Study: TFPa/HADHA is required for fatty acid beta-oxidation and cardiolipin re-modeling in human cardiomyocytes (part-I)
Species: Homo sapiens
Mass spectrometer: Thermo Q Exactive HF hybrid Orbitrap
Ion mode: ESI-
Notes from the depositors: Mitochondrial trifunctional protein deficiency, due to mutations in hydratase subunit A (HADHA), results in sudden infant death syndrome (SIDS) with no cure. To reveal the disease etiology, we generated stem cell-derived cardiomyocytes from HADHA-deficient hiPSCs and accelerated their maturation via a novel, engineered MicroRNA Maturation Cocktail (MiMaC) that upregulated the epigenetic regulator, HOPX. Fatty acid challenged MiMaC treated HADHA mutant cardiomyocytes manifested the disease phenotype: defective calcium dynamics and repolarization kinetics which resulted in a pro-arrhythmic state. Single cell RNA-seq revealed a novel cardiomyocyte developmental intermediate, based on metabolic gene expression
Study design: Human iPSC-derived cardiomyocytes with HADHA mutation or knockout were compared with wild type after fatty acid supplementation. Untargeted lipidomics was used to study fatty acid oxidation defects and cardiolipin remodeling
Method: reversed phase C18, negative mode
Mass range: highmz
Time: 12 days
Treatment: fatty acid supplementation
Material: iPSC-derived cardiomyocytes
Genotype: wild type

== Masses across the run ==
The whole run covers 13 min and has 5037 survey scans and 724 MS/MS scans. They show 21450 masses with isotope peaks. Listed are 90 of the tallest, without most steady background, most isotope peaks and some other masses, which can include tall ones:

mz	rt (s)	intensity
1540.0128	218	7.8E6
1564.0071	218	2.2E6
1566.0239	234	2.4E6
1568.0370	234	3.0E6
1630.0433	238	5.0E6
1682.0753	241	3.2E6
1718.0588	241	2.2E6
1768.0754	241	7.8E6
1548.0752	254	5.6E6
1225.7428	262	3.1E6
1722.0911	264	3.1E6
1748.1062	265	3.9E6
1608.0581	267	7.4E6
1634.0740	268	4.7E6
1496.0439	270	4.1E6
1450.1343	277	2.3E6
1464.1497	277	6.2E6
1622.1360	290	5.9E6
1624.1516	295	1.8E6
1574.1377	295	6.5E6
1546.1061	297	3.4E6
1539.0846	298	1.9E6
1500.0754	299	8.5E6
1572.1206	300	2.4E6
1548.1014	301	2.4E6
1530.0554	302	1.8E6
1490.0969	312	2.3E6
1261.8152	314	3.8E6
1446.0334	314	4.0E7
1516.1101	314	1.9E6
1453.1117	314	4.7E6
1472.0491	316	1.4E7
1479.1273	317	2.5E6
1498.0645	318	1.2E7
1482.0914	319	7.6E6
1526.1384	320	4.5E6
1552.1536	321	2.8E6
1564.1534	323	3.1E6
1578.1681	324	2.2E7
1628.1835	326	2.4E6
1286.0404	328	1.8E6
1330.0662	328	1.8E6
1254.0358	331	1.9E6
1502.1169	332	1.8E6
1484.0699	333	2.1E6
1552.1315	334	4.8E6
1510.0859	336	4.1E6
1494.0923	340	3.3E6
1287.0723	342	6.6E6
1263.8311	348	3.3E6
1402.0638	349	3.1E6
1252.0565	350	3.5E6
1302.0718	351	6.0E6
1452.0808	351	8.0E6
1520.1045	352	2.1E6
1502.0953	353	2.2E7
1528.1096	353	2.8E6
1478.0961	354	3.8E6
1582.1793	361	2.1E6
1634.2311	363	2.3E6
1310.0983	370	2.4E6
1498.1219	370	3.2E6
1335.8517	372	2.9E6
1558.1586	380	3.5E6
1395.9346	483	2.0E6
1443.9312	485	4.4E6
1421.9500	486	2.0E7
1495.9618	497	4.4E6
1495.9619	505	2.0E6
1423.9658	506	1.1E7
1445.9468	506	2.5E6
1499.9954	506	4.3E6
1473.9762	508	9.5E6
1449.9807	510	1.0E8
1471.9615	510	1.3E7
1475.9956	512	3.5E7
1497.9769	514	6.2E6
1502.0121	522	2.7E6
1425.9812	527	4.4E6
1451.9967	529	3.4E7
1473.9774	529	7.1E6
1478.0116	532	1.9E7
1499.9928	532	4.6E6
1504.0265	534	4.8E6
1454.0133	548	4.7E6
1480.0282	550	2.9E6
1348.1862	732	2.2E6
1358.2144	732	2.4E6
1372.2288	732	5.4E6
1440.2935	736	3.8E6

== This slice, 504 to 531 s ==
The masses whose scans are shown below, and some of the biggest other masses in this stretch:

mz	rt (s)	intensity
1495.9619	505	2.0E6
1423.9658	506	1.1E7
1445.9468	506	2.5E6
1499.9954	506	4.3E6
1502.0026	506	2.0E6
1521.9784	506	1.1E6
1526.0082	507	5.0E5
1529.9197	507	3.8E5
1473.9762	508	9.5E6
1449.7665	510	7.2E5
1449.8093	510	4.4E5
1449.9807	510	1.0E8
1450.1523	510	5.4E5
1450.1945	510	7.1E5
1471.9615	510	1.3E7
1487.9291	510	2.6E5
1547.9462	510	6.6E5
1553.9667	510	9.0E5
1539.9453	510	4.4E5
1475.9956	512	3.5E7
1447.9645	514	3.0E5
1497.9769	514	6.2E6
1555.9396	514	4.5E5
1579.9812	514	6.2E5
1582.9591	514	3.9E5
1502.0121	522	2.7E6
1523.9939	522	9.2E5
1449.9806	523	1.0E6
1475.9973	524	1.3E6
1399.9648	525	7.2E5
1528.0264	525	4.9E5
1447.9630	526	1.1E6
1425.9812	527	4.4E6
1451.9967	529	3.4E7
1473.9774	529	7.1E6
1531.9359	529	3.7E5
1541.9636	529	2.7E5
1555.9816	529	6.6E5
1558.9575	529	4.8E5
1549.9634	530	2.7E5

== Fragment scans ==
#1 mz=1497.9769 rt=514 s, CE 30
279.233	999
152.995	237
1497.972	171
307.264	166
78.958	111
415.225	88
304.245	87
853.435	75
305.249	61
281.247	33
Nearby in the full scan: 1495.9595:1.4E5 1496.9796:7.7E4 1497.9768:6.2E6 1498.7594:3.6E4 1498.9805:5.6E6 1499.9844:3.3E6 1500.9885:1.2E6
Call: Ion formula probably C83H144NaO17P2-. This ion alone may not settle the call.
Assigned peaks:
- 1497.972: C83H144NaO17P2- (precursor)
- 307.264: C20H35O2-
- 305.249: C20H33O2-
- 279.233: C18H31O2-

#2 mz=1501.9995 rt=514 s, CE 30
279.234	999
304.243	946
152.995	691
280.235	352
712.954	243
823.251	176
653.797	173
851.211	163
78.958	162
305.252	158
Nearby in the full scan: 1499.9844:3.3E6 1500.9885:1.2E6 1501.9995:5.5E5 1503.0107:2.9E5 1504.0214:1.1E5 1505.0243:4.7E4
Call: Ion formula probably C85H145O17P2-. The selected precursor is its M+2 isotope peak.

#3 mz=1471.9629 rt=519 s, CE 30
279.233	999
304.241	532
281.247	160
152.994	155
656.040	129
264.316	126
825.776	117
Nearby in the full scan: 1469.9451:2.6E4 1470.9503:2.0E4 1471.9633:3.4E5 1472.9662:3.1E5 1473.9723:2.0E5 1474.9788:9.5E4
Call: Ion formula probably C81H142NaO17P2-. This ion alone may not settle the call.
Assigned peaks:
- 304.241: C20H32O2-•
- 279.233: C18H31O2-
- 152.994: CH7NaO5P-

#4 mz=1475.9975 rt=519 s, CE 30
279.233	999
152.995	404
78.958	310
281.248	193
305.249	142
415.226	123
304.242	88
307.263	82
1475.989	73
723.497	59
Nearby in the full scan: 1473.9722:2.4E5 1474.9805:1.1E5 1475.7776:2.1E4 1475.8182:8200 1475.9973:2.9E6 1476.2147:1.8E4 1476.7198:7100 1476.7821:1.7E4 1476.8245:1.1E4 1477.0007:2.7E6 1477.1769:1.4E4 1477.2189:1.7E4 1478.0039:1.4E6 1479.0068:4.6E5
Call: Tentatively the lipid CL 74:8 (C83H146O17P2, [M-H]-). A better scan would help confirm this.
Assigned peaks:
- 1475.989: C83H145O17P2- (precursor)
- 415.226: C21H36O6P-
- 307.263: C20H35O2-
- 305.249: C20H33O2-
- 281.248: C18H33O2-
- 279.233: C18H31O2-
- 152.995: C3H6O5P-

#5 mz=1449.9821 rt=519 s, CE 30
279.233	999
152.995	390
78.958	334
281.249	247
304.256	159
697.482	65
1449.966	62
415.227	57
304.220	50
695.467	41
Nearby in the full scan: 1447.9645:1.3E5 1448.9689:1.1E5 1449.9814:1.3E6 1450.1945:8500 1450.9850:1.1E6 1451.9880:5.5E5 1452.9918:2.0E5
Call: Ion formula probably C81H143O17P2-. A better scan would help confirm this.
Assigned peaks:
- 1449.966: C81H143O17P2- (precursor)
- 281.249: C18H33O2-
- 279.233: C18H31O2-
- 152.995: C3H6O5P-

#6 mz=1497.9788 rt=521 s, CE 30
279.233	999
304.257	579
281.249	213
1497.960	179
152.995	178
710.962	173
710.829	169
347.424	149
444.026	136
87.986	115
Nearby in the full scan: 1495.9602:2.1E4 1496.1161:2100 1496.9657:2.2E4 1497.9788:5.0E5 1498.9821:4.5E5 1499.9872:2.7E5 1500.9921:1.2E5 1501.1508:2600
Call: Tentatively the lipid CL 76:11 (C85H144O17P2, [M-H]-).

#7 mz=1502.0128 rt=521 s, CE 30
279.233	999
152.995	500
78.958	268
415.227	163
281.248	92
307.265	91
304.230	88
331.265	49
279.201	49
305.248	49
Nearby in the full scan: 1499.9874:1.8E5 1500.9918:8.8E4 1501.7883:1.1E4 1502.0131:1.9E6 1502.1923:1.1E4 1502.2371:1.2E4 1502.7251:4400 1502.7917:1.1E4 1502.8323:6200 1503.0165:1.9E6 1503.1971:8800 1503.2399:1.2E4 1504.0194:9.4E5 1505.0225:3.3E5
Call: Ion formula probably C85H147O17P2-.
Assigned peaks:
- 331.265: C22H35O2-
- 307.265: C20H35O2-
- 305.248: C20H33O2-
- 281.248: C18H33O2-
- 279.233: C18H31O2-

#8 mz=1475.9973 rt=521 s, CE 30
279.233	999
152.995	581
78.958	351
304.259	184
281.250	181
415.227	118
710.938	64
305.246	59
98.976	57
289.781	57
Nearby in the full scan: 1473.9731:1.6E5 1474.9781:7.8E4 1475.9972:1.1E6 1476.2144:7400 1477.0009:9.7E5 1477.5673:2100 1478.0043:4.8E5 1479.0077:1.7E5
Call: Tentatively the lipid CL 74:8 (C83H146O17P2, [M-H]-). A better scan would help confirm this.
Assigned peaks:
- 281.250: C18H33O2-
- 279.233: C18H31O2-
- 152.995: C3H6O5P-

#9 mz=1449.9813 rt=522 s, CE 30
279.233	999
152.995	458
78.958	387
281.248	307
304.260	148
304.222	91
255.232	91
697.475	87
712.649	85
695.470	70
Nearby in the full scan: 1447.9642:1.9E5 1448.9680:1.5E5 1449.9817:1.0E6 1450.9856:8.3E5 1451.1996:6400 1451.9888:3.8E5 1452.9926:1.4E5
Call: Ion formula probably C81H143O17P2-. A better scan would help confirm this.
Assigned peaks:
- 281.248: C18H33O2-
- 279.233: C18H31O2-
- 255.232: C16H31O2-
- 152.995: C3H6O5P-

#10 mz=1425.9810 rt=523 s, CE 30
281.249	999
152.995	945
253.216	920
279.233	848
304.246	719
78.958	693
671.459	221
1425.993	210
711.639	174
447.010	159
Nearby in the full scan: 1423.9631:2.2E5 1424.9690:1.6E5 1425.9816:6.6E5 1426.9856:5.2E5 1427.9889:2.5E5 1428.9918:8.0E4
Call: Ion formula probably C79H143O17P2-.
Assigned peaks:
- 1425.993: C79H143O17P2- (precursor)
- 281.249: C18H33O2-
- 279.233: C18H31O2-
- 253.216: C16H29O2-
- 152.995: C3H6O5P-

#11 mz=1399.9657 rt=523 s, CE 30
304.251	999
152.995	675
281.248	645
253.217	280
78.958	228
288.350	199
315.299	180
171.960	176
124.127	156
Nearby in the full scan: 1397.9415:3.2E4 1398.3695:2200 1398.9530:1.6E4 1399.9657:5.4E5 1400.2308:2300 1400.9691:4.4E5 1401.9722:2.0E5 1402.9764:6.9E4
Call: Ion formula probably C77H141O17P2-. A better scan would help confirm this.

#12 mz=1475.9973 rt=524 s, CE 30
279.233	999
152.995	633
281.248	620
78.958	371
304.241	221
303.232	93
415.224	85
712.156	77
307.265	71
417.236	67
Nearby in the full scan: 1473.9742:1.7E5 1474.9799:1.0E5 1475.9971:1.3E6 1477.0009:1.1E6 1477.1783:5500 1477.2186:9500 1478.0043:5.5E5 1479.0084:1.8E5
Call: Tentatively the lipid CL 74:8 (C83H146O17P2, [M-H]-). A better scan would help confirm this.
Assigned peaks:
- 415.224: C21H36O6P-
- 307.265: C20H35O2-
- 304.241: C20H32O2-•
- 303.232: C20H31O2-
- 281.248: C18H33O2-
- 279.233: C18H31O2-
- 152.995: C3H6O5P-

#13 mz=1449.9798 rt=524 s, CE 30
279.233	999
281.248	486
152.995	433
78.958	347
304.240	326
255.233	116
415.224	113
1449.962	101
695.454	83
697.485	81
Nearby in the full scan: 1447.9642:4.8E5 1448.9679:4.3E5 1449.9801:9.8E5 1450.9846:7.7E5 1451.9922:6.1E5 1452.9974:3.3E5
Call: Ion formula probably C81H143O17P2-.
Assigned peaks:
- 415.224: C21H36O6P-
- 304.240: C20H32O2-•
- 281.248: C18H33O2-
- 279.233: C18H31O2-
- 255.233: C16H31O2-

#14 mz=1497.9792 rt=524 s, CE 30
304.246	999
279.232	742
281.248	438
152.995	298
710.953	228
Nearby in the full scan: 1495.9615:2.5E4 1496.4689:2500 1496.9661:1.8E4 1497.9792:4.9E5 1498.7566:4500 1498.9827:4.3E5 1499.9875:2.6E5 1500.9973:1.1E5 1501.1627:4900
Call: Tentatively the lipid CL 74:8 (C83H146O17P2, [M+Na-2H]-). This ion alone may not settle the call.
Assigned peaks:
- 281.248: C18H33O2-
- 279.232: C18H31O2-

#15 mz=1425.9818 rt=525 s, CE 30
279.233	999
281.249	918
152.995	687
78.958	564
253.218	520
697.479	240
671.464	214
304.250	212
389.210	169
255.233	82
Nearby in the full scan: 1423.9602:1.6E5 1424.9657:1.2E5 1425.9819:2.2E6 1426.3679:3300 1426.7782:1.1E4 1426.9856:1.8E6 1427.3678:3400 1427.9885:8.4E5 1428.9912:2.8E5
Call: Ion formula probably C79H143O17P2-. Likely class: Glycerophospholipids.
Assigned peaks:
- 389.210: C19H34O6P-
- 281.249: C18H33O2-
- 279.233: C18H31O2-
- 255.233: C16H31O2-
- 253.218: C16H29O2-

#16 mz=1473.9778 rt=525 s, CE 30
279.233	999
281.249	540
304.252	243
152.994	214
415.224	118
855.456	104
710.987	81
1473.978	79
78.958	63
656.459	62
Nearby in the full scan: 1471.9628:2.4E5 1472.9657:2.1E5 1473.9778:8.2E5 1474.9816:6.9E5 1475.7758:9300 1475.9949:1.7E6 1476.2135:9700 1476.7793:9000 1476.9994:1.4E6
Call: Ion formula probably C83H143O17P2-.
Assigned peaks:
- 1473.978: C83H143O17P2- (precursor)
- 415.224: C21H36O6P-
- 281.249: C18H33O2-
- 279.233: C18H31O2-

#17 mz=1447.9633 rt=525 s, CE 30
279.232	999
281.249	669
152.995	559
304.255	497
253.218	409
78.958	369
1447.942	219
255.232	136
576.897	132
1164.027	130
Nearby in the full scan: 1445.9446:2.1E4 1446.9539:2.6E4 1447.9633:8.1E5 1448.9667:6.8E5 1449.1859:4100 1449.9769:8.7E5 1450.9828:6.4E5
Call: Ion formula probably C79H142NaO17P2-. This ion alone may not settle the call.
Assigned peaks:
- 281.249: C18H33O2-
- 255.232: C16H31O2-
- 253.218: C16H29O2-

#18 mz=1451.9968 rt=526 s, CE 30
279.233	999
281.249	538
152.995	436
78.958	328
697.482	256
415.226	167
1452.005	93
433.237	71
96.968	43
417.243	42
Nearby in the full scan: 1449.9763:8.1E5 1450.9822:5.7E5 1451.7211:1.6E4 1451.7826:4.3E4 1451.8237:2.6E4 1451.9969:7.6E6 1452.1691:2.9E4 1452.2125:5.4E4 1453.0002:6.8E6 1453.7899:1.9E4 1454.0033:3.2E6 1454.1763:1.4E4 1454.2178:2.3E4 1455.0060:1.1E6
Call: Ion formula probably C81H145O17P2-.
Assigned peaks:
- 1452.005: C81H145O17P2- (precursor)
- 417.243: C28H33O3-
- 281.249: C18H33O2-
- 279.233: C18H31O2-
- 152.995: C3H6O5P-

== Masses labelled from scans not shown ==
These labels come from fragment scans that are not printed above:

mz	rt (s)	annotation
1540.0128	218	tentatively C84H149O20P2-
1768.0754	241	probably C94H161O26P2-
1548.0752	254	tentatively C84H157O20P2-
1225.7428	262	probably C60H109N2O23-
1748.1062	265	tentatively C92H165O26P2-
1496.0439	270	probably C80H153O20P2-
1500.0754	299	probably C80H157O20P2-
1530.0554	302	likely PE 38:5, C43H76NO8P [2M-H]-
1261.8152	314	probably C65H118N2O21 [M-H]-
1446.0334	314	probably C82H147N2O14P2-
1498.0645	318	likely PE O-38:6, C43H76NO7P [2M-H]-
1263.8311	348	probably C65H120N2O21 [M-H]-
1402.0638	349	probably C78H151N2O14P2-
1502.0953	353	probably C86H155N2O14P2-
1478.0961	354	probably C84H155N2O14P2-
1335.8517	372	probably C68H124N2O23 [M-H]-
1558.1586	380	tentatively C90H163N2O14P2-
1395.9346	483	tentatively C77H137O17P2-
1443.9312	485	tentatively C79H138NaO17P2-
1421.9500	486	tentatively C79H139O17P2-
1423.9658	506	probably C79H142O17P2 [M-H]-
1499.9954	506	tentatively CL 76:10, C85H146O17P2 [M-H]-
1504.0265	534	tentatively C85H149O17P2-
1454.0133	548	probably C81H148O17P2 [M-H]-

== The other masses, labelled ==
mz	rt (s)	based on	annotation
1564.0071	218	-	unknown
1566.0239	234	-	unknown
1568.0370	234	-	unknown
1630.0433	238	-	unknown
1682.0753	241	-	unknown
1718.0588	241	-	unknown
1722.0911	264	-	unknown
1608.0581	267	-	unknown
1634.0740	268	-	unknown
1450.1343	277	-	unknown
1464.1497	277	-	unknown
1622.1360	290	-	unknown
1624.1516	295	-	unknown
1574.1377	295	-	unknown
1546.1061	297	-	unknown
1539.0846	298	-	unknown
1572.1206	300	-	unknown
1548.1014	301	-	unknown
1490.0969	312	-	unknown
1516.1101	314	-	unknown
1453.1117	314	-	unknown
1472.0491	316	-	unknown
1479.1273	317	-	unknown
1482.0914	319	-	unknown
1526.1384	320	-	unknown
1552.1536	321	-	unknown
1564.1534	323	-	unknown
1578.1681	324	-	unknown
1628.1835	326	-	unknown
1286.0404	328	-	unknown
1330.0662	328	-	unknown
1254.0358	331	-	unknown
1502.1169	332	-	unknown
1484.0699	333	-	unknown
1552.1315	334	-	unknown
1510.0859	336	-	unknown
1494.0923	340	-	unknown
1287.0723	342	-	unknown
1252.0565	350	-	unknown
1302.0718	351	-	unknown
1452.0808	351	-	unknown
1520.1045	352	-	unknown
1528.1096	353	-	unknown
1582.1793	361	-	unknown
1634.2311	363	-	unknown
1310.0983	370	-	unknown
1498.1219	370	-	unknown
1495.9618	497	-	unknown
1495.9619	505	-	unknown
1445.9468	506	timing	probably [M+Na-2H]- of the molecule that gives 1423.9658 (C79H142O17P2)
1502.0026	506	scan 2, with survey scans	probably an isotope peak of 1499.9954
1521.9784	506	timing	probably [M+Na-2H]- of the molecule that gives 1499.9954 (tentatively CL 76:10)
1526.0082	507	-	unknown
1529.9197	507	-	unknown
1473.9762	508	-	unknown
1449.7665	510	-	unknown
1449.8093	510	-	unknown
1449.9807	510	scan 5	tentatively C81H143O17P2-
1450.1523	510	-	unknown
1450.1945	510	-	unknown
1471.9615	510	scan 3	tentatively C81H142NaO17P2-
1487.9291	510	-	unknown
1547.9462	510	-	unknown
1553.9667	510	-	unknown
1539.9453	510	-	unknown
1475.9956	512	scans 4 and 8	tentatively CL 74:8, C83H146O17P2 [M-H]-
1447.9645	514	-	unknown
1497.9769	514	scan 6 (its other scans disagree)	tentatively CL 76:11, C85H144O17P2 [M-H]-
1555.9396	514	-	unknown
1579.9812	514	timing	probably [M-H+CH3COONa]- of the molecule that gives 1497.9769 (tentatively CL 76:11)
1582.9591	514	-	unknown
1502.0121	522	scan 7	tentatively C85H147O17P2-
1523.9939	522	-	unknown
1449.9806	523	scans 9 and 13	tentatively C81H143O17P2-
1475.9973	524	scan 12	tentatively CL 74:8, C83H146O17P2 [M-H]-
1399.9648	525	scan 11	tentatively C77H141O17P2-
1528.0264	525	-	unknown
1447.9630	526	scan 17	tentatively C79H142NaO17P2-
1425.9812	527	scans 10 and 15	tentatively C79H143O17P2-
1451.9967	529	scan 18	tentatively C81H145O17P2-
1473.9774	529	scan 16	tentatively C83H143O17P2-, which with 1541.9636 and 1555.9816 fits [M-H]- of C83H144O17P2
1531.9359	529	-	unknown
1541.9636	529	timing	probably [M-H+HCOONa]- of the molecule that gives 1473.9774 (tentatively C83H144O17P2)
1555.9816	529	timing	probably [M-H+CH3COONa]- of the molecule that gives 1473.9774 (tentatively C83H144O17P2)
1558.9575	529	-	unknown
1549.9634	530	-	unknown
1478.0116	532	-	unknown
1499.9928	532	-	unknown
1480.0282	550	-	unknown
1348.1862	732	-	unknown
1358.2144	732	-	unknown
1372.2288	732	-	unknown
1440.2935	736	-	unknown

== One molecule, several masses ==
- At 506 s, 2 masses probably come from one molecule, tentatively CL 76:10 (C85H146O17P2): 1499.9954 [M-H]- and 1521.9784 [M+Na-2H]-.
- At 506 s, 2 masses probably come from one molecule, C79H142O17P2: 1423.9658 [M-H]- and 1445.9468 [M+Na-2H]-.
- At 514 s, 2 masses probably come from one molecule, tentatively CL 76:11 (C85H144O17P2): 1497.9769 [M-H]- and 1579.9812 [M-H+CH3COONa]-.
- At 529 s, 3 masses probably come from one molecule, C83H144O17P2: 1473.9774 [M-H]-, 1541.9636 [M-H+HCOONa]- and 1555.9816 [M-H+CH3COONa]-.